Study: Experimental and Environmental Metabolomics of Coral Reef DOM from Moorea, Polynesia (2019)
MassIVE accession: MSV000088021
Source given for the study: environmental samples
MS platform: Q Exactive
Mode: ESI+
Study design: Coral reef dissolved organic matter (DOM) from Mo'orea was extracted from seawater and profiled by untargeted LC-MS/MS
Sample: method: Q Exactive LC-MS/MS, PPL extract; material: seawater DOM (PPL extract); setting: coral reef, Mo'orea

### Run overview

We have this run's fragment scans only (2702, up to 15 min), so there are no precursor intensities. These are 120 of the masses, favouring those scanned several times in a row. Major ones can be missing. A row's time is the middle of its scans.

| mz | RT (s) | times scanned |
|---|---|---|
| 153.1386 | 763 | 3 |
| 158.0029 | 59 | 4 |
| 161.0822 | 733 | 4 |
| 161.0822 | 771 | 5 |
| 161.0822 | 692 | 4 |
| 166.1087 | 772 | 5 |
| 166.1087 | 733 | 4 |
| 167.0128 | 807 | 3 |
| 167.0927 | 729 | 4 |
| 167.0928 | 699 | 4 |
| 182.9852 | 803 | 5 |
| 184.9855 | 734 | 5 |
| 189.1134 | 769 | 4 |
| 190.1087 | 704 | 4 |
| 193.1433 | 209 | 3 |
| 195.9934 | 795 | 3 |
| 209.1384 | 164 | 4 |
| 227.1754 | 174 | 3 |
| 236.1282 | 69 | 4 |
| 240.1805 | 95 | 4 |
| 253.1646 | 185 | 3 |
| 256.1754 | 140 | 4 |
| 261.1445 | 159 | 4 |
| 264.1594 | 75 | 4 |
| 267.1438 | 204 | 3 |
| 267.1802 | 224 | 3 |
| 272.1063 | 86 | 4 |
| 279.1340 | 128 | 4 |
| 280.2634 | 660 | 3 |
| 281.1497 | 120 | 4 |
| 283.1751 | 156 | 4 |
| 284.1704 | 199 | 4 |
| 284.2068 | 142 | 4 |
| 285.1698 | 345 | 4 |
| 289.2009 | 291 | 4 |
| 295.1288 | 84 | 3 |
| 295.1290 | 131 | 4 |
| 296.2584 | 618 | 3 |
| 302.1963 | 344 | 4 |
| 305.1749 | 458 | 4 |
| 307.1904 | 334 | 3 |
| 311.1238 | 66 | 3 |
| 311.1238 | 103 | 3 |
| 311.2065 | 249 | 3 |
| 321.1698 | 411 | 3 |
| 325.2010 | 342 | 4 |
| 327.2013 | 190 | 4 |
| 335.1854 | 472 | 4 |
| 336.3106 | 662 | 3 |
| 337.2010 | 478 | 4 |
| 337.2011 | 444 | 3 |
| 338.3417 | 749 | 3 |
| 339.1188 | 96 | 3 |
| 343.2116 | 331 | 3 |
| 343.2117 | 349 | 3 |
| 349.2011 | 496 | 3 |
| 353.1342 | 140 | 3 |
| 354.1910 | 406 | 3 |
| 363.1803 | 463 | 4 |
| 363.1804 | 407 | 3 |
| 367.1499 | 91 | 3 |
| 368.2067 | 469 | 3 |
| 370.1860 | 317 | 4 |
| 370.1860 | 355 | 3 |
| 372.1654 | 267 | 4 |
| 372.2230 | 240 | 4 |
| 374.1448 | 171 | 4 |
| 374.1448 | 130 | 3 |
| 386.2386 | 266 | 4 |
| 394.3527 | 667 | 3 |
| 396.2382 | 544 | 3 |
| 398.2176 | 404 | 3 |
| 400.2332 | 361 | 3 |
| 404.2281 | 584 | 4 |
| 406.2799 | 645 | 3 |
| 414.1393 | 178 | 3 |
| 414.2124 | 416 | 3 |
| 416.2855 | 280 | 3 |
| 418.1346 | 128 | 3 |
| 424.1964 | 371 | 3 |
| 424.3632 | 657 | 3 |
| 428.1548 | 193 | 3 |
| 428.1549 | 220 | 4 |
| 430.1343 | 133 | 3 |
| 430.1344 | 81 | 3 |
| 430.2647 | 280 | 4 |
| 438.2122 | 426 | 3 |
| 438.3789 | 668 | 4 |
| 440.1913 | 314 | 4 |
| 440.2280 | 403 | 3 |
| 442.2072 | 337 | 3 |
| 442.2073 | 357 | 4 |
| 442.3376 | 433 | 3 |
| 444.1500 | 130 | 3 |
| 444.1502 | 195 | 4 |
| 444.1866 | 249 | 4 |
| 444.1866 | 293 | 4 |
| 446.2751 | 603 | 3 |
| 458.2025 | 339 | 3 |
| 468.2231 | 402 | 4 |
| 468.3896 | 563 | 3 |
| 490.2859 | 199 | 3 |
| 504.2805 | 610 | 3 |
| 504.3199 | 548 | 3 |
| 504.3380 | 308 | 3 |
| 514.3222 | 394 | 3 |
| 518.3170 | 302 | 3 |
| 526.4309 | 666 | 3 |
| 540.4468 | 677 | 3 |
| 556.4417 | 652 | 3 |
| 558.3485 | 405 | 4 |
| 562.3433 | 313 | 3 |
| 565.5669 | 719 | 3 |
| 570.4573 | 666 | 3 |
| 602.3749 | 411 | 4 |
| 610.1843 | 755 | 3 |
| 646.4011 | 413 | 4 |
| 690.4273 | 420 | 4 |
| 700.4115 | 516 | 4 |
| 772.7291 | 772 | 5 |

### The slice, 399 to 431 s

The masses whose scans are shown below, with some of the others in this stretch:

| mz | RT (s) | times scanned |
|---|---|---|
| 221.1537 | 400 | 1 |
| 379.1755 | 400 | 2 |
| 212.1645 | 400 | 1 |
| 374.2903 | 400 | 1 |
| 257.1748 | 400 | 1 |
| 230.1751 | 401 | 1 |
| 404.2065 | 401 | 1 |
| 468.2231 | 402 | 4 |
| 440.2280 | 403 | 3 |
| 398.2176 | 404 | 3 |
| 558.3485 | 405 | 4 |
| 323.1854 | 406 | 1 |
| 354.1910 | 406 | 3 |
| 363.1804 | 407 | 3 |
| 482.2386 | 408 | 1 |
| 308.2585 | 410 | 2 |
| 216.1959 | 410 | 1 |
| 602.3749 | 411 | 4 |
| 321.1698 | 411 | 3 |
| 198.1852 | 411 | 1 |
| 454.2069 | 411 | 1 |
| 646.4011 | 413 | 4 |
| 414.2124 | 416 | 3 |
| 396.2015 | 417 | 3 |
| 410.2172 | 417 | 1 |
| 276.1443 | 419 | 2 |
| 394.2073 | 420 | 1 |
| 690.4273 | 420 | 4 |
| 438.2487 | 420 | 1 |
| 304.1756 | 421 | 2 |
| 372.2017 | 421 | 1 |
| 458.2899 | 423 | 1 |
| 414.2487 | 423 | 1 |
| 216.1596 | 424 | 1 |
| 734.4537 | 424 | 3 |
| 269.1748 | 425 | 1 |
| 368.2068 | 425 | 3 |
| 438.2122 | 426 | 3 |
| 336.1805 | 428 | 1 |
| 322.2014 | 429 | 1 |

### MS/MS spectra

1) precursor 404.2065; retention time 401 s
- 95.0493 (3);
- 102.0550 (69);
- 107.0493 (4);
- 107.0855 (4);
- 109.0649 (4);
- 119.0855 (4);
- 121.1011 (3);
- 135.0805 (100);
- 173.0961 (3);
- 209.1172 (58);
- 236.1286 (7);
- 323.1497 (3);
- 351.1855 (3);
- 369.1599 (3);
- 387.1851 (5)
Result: Likely formula C22H29NO6 ([M+H]+, ion C22H30NO6+). Confidence 0.92. Likely class: Benzene and substituted derivatives.
Peaks:
  236.1286: C13H18NO3+ (C9H12O3 lost)
  209.1172: C12H17O3+ (C10H13NO3 lost)
  135.0805: C9H11O+
  107.0493: C7H7O+
  102.0550: C4H8NO2+

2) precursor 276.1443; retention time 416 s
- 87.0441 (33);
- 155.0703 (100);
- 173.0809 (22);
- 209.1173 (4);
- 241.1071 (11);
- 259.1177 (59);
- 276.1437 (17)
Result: The ion is C12H22NO6+. Confidence 1.00.
Peaks:
  276.1437: C12H22NO6+ (precursor)
  259.1177: C12H19O6+ (NH3 lost)
  241.1071: C12H17O5+ (H2O + NH3 lost)
  173.0809: C8H13O4+ (C4H9NO2 lost)
  155.0703: C8H11O3+ (C4H11NO3 lost)
  87.0441: C4H7O2+ (C8H15NO4 lost)

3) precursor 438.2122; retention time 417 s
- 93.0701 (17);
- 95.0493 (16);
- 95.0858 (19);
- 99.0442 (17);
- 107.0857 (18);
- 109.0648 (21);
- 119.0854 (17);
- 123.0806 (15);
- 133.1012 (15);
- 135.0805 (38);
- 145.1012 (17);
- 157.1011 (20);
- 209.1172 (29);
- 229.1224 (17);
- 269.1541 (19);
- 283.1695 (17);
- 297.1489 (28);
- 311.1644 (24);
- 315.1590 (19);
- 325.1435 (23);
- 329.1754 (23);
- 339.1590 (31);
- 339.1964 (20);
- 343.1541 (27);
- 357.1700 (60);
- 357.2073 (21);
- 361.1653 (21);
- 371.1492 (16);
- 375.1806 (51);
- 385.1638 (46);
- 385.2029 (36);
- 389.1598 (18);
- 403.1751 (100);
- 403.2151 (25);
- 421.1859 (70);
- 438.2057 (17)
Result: Likely formula C22H28O8 ([M+NH4]+, ion C22H32NO8+). Confidence 0.97.
Peaks:
  421.1859: C22H29O8+ (NH3 lost)
  403.1751: C22H27O7+ (H2O + NH3 lost)
  389.1598: C21H25O7+
  385.1638: C22H25O6+ (2 H2O + NH3 lost)
  375.1806: C21H27O6+ (CH5NO2 lost)
  371.1492: C21H23O6+
  361.1653: C20H25O6+ (C2H7NO2 lost)
  357.1700: C21H25O5+
  343.1541: C20H23O5+
  339.1590: C21H23O4+
  329.1754: C20H25O4+ (C2H7NO4 lost)
  325.1435: C20H21O4+
  315.1590: C19H23O4+ (C3H9NO4 lost)
  311.1644: C20H23O3+
  297.1489: C19H21O3+
  283.1695: C19H23O2+ (C3H9NO6 lost)
  269.1541: C18H21O2+ (C4H11NO6 lost)
  229.1224: C15H17O2+
  209.1172: C12H17O3+
  157.1011: C12H13+
  145.1012: C11H13+
  135.0805: C9H11O+
  133.1012: C10H13+
  123.0806: C8H11O+
  119.0854: C9H11+
  109.0648: C7H9O+
  107.0857: C8H11+
  99.0442: C5H7O2+
  95.0858: C7H11+
  95.0493: C6H7O+
  93.0701: C7H9+

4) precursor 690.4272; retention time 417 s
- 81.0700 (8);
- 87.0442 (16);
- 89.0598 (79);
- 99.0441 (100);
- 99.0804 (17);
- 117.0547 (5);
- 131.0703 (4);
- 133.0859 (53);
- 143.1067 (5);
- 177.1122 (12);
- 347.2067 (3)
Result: Likely formula C31H60O15 ([M+NH4]+, ion C31H64NO15+). Confidence 0.99. Likely class: Organooxygen compounds.
Peaks:
  177.1122: C8H17O4+
  143.1067: C8H15O2+
  133.0859: C6H13O3+
  131.0703: C6H11O3+
  117.0547: C5H9O3+
  99.0804: C6H11O+
  99.0441: C5H7O2+
  89.0598: C4H9O2+
  87.0442: C4H7O2+
  81.0700: C6H9+
Ranked candidates for C31H60O15 [M+NH4]+:
  C#CCOCCOCCOCCOCCOCCOCCOCCOCCOCCOCCOCCOCCOCCOCCO 19%
  C=CC(=O)OCCOCCOCCOCCOCCOCCOCCOCCOCCOCCOCCOCCOCCOCC 6%
  none of these 75%

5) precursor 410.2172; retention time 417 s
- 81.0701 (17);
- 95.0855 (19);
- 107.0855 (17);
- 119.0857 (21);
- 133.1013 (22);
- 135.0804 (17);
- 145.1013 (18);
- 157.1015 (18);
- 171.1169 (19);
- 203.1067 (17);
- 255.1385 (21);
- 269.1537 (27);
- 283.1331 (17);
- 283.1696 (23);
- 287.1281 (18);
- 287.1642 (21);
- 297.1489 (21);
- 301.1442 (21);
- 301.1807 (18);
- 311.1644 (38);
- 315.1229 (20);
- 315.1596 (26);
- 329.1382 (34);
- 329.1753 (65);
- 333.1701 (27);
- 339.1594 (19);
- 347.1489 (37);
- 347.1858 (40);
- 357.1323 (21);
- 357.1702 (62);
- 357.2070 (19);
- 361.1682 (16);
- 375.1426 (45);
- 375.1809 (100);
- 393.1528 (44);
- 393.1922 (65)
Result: Likely formula C21H28O7 ([M+NH4]+, ion C21H32NO7+). Confidence 0.97.
Peaks:
  375.1809: C21H27O6+ (H2O + NH3 lost)
  357.1702: C21H25O5+ (2 H2O + NH3 lost)
  347.1858: C20H27O5+ (CH5NO2 lost)
  347.1489: C19H23O6+
  339.1594: C21H23O4+
  333.1701: C19H25O5+ (C2H7NO2 lost)
  329.1753: C20H25O4+
  329.1382: C19H21O5+
  315.1596: C19H23O4+
  315.1229: C18H19O5+
  311.1644: C20H23O3+
  301.1807: C19H25O3+ (C2H7NO4 lost)
  301.1442: C18H21O4+
  297.1489: C19H21O3+
  287.1642: C18H23O3+ (C3H9NO4 lost)
  283.1696: C19H23O2+
  283.1331: C18H19O3+
  269.1537: C18H21O2+
  203.1067: C13H15O2+
  171.1169: C13H15+
  157.1015: C12H13+
  145.1013: C11H13+
  135.0804: C9H11O+
  133.1013: C10H13+
  119.0857: C9H11+
  107.0855: C8H11+
  95.0855: C7H11+
  81.0701: C6H9+

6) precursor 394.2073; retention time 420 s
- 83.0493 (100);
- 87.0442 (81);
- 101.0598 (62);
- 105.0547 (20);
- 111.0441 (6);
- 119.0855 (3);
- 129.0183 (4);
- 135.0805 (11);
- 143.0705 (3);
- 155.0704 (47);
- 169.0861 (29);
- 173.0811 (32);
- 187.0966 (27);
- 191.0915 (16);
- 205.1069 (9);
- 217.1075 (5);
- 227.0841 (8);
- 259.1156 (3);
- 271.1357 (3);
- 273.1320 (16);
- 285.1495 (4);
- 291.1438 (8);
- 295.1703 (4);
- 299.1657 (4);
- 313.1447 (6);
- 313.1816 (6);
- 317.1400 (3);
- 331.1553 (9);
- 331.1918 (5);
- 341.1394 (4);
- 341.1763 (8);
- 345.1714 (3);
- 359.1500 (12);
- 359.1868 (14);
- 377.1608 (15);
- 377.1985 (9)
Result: Likely formula C17H28O9 ([M+NH4]+, ion C17H32NO9+). Confidence 0.98. Likely class: Carboxylic acids and derivatives.
Peaks:
  291.1438: C13H23O7+ (C4H9NO2 lost)
  217.1075: C10H17O5+ (C7H15NO4 lost)
  205.1069: C9H17O5+ (C8H15NO4 lost)
  191.0915: C8H15O5+
  187.0966: C9H15O4+
  173.0811: C8H13O4+
  169.0861: C9H13O3+
  155.0704: C8H11O3+
  135.0805: C9H11O+
  129.0183: C5H5O4+
  111.0441: C6H7O2+
  105.0547: C4H9O3+
  101.0598: C5H9O2+
  87.0442: C4H7O2+
  83.0493: C5H7O+
Ranked candidates for C17H28O9 [M+NH4]+:
  CCC(O)CC(=O)OC(C)CC(=O)OC(C)CC(=O)OC(C)CC(=O)O (in silico) 9%
  COC(=O)CC(C)OC(=O)CC(C)OC(=O)CC(C)OC(=O)CC(C)O (in silico) 3%
  none of these 88%

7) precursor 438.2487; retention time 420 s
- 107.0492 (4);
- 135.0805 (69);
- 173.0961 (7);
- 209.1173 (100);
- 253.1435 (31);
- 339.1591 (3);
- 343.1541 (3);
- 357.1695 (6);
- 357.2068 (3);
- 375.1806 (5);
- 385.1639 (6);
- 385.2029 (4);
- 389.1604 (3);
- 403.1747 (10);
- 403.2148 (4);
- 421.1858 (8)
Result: Likely formula C23H32O7 ([M+NH4]+, ion C23H36NO7+). Confidence 0.99. Likely class: Benzene and substituted derivatives.
Peaks:
  375.1806: C21H27O6+
  357.1695: C21H25O5+
  253.1435: C14H21O4+ (C9H15NO3 lost)
  209.1173: C12H17O3+
  173.0961: C12H13O+
  135.0805: C9H11O+
Ranked candidates for C23H32O7 [M+NH4]+:
  CC(C)(c1ccc(OCC(O)CO)cc1)c1ccc(OCC(O)COCCO)cc1 (in silico) 17%
  none of these 83%

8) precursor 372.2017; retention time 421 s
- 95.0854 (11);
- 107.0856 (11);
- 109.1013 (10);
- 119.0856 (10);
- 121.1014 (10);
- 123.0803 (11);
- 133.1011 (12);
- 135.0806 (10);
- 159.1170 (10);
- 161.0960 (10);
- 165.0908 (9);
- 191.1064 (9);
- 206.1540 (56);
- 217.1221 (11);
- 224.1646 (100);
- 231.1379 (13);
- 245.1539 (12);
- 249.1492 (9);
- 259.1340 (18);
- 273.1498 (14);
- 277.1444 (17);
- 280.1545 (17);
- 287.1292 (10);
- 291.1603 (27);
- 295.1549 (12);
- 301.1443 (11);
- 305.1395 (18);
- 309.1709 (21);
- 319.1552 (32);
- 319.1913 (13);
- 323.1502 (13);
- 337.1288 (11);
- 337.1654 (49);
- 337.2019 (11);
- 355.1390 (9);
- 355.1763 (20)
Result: The ion is C18H30NO7+. Confidence 0.99.
Peaks:
  355.1763: C18H27O7+ (NH3 lost)
  337.1654: C18H25O6+ (H2O + NH3 lost)
  301.1443: C18H21O4+
  295.1549: C16H23O5+ (C2H7NO2 lost)
  280.1545: C15H22NO4+ (C3H8O3 lost)
  277.1444: C16H21O4+
  249.1492: C15H21O3+ (C3H9NO4 lost)
  245.1539: C16H21O2+
  231.1379: C15H19O2+
  224.1646: C13H22NO2+ (C5H8O5 lost)
  206.1540: C13H20NO+ (C5H10O6 lost)
  191.1064: C12H15O2+ (C6H15NO5 lost)
  165.0908: C10H13O2+
  161.0960: C11H13O+
  159.1170: C12H15+
  135.0806: C9H11O+
  133.1011: C10H13+
  123.0803: C8H11O+
  121.1014: C9H13+
  119.0856: C9H11+
  109.1013: C8H13+
  107.0856: C8H11+
  95.0854: C7H11+

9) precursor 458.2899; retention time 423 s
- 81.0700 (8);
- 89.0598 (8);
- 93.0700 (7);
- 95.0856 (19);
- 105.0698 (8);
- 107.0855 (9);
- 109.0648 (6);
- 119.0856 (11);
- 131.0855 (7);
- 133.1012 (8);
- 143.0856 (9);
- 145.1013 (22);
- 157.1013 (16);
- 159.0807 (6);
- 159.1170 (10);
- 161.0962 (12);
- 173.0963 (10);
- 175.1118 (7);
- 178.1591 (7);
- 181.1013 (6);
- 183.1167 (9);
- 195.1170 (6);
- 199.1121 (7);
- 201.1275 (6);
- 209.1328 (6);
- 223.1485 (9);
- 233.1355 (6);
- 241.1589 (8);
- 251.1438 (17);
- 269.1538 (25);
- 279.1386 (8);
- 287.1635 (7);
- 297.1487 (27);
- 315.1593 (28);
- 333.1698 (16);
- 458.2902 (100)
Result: The ion is C27H40NO5+. Confidence 0.97.
Peaks:
  458.2902: C27H40NO5+ (precursor)
  333.1698: C19H25O5+ (C8H15N lost)
  315.1593: C19H23O4+ (C8H17NO lost)
  297.1487: C19H21O3+ (C8H19NO2 lost)
  287.1635: C18H23O3+ (C9H17NO2 lost)
  269.1538: C18H21O2+ (C9H19NO3 lost)
  251.1438: C18H19O+
  241.1589: C17H21O+
  223.1485: C17H19+
  209.1328: C16H17+
  201.1275: C14H17O+
  199.1121: C14H15O+
  195.1170: C15H15+
  183.1167: C14H15+
  181.1013: C14H13+
  178.1591: C12H20N+
  175.1118: C12H15O+
  173.0963: C12H13O+
  161.0962: C11H13O+
  159.1170: C12H15+
  159.0807: C11H11O+
  157.1013: C12H13+
  145.1013: C11H13+
  143.0856: C11H11+
  133.1012: C10H13+
  131.0855: C10H11+
  119.0856: C9H11+
  109.0648: C7H9O+
  107.0855: C8H11+
  105.0698: C8H9+
  95.0856: C7H11+
  93.0700: C7H9+
  81.0700: C6H9+

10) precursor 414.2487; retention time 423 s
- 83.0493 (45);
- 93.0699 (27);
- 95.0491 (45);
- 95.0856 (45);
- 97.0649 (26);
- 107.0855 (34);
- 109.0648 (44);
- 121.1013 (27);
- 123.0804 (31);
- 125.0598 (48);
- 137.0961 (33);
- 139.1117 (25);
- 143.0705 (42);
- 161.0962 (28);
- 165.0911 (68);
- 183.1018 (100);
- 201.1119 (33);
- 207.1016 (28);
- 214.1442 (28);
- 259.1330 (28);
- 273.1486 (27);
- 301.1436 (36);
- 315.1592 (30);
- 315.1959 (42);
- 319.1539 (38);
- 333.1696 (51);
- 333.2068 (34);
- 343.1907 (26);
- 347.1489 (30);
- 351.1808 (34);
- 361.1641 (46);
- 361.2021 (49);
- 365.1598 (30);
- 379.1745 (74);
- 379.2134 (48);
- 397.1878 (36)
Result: The ion is C21H36NO7+. Confidence 0.95.
Peaks:
  361.2021: C21H29O5+ (2 H2O + NH3 lost)
  351.1808: C19H27O6+
  343.1907: C21H27O4+
  333.2068: C20H29O4+
  333.1696: C19H25O5+
  319.1539: C18H23O5+
  315.1959: C20H27O3+
  315.1592: C19H23O4+
  301.1436: C18H21O4+
  214.1442: C11H20NO3+
  207.1016: C12H15O3+
  201.1119: C10H17O4+
  183.1018: C10H15O3+
  165.0911: C10H13O2+
  161.0962: C11H13O+
  143.0705: C7H11O3+
  139.1117: C9H15O+
  137.0961: C9H13O+
  125.0598: C7H9O2+
  123.0804: C8H11O+
  121.1013: C9H13+
  109.0648: C7H9O+
  107.0855: C8H11+
  97.0649: C6H9O+
  95.0856: C7H11+
  95.0491: C6H7O+
  93.0699: C7H9+
  83.0493: C5H7O+

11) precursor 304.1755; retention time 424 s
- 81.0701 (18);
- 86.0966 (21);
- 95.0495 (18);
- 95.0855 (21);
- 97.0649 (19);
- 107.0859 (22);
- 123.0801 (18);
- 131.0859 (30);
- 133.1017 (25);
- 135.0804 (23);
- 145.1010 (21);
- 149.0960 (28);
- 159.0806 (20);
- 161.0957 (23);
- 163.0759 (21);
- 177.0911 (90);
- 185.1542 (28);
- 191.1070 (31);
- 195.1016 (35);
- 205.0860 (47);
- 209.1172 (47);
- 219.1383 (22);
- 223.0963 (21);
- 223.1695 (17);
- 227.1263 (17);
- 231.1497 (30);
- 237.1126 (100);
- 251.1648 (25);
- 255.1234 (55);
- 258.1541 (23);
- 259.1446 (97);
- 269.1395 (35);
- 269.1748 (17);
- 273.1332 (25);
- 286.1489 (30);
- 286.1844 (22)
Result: The ion is C14H26NO6+. Confidence 0.98.
Peaks:
  273.1332: C13H21O6+ (CH5N lost)
  255.1234: C13H19O5+
  237.1126: C13H17O4+
  223.0963: C12H15O4+
  209.1172: C12H17O3+
  205.0860: C12H13O3+
  195.1016: C11H15O3+
  191.1070: C12H15O2+
  185.1542: C11H21O2+ (C3H5NO4 lost)
  177.0911: C11H13O2+
  163.0759: C10H11O2+
  161.0957: C11H13O+
  159.0806: C11H11O+
  149.0960: C10H13O+
  145.1010: C11H13+
  135.0804: C9H11O+
  133.1017: C10H13+
  131.0859: C10H11+
  123.0801: C8H11O+ (C6H15NO5 lost)
  107.0859: C8H11+ (C6H15NO6 lost)
  97.0649: C6H9O+
  95.0855: C7H11+
  95.0495: C6H7O+
  81.0701: C6H9+

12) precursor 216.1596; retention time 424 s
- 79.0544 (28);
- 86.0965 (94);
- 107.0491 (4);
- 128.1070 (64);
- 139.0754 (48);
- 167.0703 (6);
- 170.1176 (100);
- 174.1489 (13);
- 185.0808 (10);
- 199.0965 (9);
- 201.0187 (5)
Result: Ethyl 3-(N-butylacetamido)propionate, CCCCN(CCC(=O)OCC)C(C)=O; C11H21NO3, [M+H]+. No standard was run. Confidence 0.92. Likely class: Carboxylic acids and derivatives.
Peaks:
  174.1489: C9H20NO2+ (C2H2O lost)
  170.1176: C9H16NO2+ (C2H6O lost)
  139.0754: C8H11O2+
  128.1070: C7H14NO+ (piece *CN(CCCC)C(C)=O)
  107.0491: C7H7O+
  86.0965: C5H12N+ (C6H10O3 lost)
  79.0544: C6H7+
Ranked candidates for C11H21NO3 [M+H]+:
  Ethyl 3-(N-butylacetamido)propionate, CCCCN(CCC(=O)OCC)C(C)=O 92%
  none of these 8%

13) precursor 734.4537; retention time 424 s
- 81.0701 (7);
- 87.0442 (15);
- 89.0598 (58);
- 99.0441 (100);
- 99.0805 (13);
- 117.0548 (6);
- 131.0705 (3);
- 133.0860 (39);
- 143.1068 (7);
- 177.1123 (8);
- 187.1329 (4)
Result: Likely formula C33H64O16 ([M+NH4]+, ion C33H68NO16+). Confidence 0.97.
Peaks:
  187.1329: C10H19O3+
  177.1123: C8H17O4+
  143.1068: C8H15O2+
  133.0860: C6H13O3+
  117.0548: C5H9O3+
  99.0805: C6H11O+
  99.0441: C5H7O2+
  89.0598: C4H9O2+
  87.0442: C4H7O2+
  81.0701: C6H9+

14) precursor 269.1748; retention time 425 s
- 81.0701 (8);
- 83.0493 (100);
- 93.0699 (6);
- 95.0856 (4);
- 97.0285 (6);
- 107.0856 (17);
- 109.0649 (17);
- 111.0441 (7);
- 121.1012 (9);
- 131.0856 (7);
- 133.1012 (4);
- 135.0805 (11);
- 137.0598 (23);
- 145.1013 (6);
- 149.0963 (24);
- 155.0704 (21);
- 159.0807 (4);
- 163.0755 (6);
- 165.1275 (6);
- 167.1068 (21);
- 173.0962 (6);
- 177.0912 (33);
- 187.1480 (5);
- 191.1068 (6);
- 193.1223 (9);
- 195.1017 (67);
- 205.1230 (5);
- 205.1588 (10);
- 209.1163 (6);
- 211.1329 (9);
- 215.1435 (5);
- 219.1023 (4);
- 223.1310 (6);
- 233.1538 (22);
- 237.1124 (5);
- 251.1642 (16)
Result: The ion is C15H25O4+. Confidence 1.00.
Peaks:
  251.1642: C15H23O3+ (H2O lost)
  233.1538: C15H21O2+ (2 H2O lost)
  215.1435: C15H19O+ (3 H2O lost)
  211.1329: C12H19O3+ (C3H6O lost)
  209.1163: C12H17O3+ (C3H8O lost)
  205.1588: C14H21O+ (CH2O2 + H2O lost)
  205.1230: C13H17O2+
  195.1017: C11H15O3+ (C4H10O lost)
  193.1223: C12H17O2+ (C3H8O2 lost)
  191.1068: C12H15O2+
  187.1480: C14H19+
  173.0962: C12H13O+
  167.1068: C10H15O2+ (C5H10O2 lost)
  165.1275: C11H17O+ (C4H8O3 lost)
  155.0704: C8H11O3+ (C7H14O lost)
  149.0963: C10H13O+ (C5H12O3 lost)
  145.1013: C11H13+
  137.0598: C8H9O2+ (C7H16O2 lost)
  135.0805: C9H11O+ (C6H14O3 lost)
  133.1012: C10H13+ (C5H12O4 lost)
  131.0856: C10H11+
  121.1012: C9H13+ (C6H12O4 lost)
  111.0441: C6H7O2+ (C9H18O2 lost)
  109.0649: C7H9O+ (C8H16O3 lost)
  107.0856: C8H11+ (C7H14O4 lost)
  97.0285: C5H5O2+ (C10H20O2 lost)
  95.0856: C7H11+ (C8H14O4 lost)
  93.0699: C7H9+ (C8H16O4 lost)
  83.0493: C5H7O+ (C10H18O3 lost)
  81.0701: C6H9+ (C9H16O4 lost)

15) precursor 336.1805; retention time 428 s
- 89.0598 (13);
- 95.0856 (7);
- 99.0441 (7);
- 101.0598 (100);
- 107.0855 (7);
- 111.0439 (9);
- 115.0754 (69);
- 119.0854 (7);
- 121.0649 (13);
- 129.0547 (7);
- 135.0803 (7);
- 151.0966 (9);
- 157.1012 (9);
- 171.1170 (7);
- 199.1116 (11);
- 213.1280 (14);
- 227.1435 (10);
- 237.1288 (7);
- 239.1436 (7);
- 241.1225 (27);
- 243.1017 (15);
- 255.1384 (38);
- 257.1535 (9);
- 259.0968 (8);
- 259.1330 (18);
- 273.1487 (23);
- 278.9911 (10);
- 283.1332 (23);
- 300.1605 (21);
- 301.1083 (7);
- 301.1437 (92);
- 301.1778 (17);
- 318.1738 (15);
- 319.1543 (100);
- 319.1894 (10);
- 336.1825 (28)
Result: The ion is C18H26NO5+. Confidence 1.00.
Peaks:
  336.1825: C18H26NO5+ (precursor)
  319.1543: C18H23O5+ (NH3 lost)
  301.1437: C18H21O4+ (H2O + NH3 lost)
  300.1605: C18H22NO3+ (2 H2O lost)
  283.1332: C18H19O3+ (2 H2O + NH3 lost)
  273.1487: C17H21O3+ (CH5NO2 lost)
  259.1330: C16H19O3+ (C2H7NO2 lost)
  259.0968: C15H15O4+
  257.1535: C17H21O2+ (CH5NO3 lost)
  255.1384: C17H19O2+
  243.1017: C15H15O3+
  241.1225: C16H17O2+
  239.1436: C17H19O+
  227.1435: C16H19O+ (C2H7NO4 lost)
  213.1280: C15H17O+ (C3H9NO4 lost)
  199.1116: C14H15O+ (C4H11NO4 lost)
  171.1170: C13H15+ (C5H11NO5 lost)
  157.1012: C12H13+ (C6H13NO5 lost)
  151.0966: C6H15O4+ (C12H11NO lost)
  135.0803: C9H11O+
  129.0547: C6H9O3+
  121.0649: C8H9O+
  119.0854: C9H11+
  115.0754: C6H11O2+
  111.0439: C6H7O2+
  107.0855: C8H11+
  101.0598: C5H9O2+
  99.0441: C5H7O2+
  95.0856: C7H11+

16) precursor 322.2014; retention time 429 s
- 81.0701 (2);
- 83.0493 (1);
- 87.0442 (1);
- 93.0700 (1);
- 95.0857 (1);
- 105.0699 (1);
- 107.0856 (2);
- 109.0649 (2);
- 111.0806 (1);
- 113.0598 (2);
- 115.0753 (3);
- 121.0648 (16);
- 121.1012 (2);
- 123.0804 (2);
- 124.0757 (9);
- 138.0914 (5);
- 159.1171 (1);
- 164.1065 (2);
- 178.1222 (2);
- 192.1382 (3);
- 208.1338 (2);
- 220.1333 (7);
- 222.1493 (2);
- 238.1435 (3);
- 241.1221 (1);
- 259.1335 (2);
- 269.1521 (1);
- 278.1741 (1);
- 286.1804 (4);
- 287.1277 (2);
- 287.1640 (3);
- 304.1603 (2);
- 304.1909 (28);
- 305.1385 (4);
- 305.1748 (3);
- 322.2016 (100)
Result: The ion is C18H28NO4+. Confidence 1.00.
Peaks:
  322.2016: C18H28NO4+ (precursor)
  305.1748: C18H25O4+ (NH3 lost)
  304.1909: C18H26NO3+ (H2O lost)
  287.1640: C18H23O3+ (H2O + NH3 lost)
  286.1804: C18H24NO2+ (2 H2O lost)
  259.1335: C16H19O3+
  241.1221: C16H17O2+
  238.1435: C13H20NO3+ (C5H8O lost)
  222.1493: C13H20NO2+ (C5H8O2 lost)
  220.1333: C13H18NO2+ (C5H10O2 lost)
  208.1338: C12H18NO2+ (C6H10O2 lost)
  192.1382: C12H18NO+ (C6H10O3 lost)
  178.1222: C11H16NO+ (C7H12O3 lost)
  164.1065: C10H14NO+ (C8H14O3 lost)
  159.1171: C12H15+ (C6H13NO4 lost)
  138.0914: C8H12NO+ (C10H16O3 lost)
  124.0757: C7H10NO+ (C11H18O3 lost)
  123.0804: C8H11O+ (C10H17NO3 lost)
  121.1012: C9H13+
  121.0648: C8H9O+
  115.0753: C6H11O2+
  113.0598: C6H9O2+
  111.0806: C7H11O+
  109.0649: C7H9O+
  107.0856: C8H11+
  105.0699: C8H9+
  95.0857: C7H11+
  93.0700: C7H9+
  87.0442: C4H7O2+
  83.0493: C5H7O+
  81.0701: C6H9+

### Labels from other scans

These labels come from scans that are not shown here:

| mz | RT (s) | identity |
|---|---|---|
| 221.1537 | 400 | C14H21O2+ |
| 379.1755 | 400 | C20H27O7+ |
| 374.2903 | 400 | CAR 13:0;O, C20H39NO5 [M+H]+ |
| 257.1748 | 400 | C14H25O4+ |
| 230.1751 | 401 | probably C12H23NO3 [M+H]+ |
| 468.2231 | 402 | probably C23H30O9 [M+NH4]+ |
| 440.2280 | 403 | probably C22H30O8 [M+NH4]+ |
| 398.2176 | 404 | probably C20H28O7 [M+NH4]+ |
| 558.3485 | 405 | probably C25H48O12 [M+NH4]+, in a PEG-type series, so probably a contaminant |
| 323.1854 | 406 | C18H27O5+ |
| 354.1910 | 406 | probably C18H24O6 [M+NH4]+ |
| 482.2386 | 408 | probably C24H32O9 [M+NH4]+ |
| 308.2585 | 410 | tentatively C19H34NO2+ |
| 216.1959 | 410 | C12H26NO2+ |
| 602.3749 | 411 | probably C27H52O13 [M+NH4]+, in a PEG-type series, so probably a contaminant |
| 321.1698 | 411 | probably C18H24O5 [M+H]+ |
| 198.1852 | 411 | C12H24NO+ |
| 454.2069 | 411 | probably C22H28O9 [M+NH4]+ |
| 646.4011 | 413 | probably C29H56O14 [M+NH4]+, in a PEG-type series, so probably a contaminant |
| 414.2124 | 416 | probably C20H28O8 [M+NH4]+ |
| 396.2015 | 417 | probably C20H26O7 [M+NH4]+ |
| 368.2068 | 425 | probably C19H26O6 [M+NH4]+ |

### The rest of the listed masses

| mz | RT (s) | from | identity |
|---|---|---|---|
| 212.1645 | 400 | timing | probably [M+H-H2O]+ of the molecule that gives 230.1751 (C12H23NO3) |
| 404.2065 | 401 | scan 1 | probably C22H29NO6 [M+H]+ |
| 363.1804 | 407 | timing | probably [M+H-H2O]+ of the molecule that gives 398.2176 (C20H28O7) |
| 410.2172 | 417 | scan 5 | probably C21H28O7 [M+NH4]+ |
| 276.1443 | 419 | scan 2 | C12H22NO6+ |
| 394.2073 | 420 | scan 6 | probably C17H28O9 [M+NH4]+ |
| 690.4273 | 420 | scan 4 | probably C31H60O15 [M+NH4]+, in a PEG-type series, so probably a contaminant |
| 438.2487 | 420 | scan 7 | probably C23H32O7 [M+NH4]+ |
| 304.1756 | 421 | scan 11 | C14H26NO6+ |
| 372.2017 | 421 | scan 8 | C18H30NO7+ |
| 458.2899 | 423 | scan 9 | C27H40NO5+ |
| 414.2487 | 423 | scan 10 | C21H36NO7+ |
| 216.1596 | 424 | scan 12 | Ethyl 3-(N-butylacetamido)propionate, C11H21NO3 [M+H]+ |
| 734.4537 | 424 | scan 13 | probably C33H64O16 [M+NH4]+, in a PEG-type series, so probably a contaminant |
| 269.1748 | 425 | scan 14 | C15H25O4+ |
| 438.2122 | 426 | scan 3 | probably C22H28O8 [M+NH4]+ |
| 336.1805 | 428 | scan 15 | C18H26NO5+ |
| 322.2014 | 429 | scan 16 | C18H28NO4+ |

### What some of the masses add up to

- At 401 s, 2 masses probably come from one molecule, C12H23NO3: 230.1751 [M+H]+ and 212.1645 [M+H-H2O]+.
- At 404 s, 2 masses probably come from one molecule, C20H28O7: 398.2176 [M+NH4]+ and 363.1804 [M+H-H2O]+.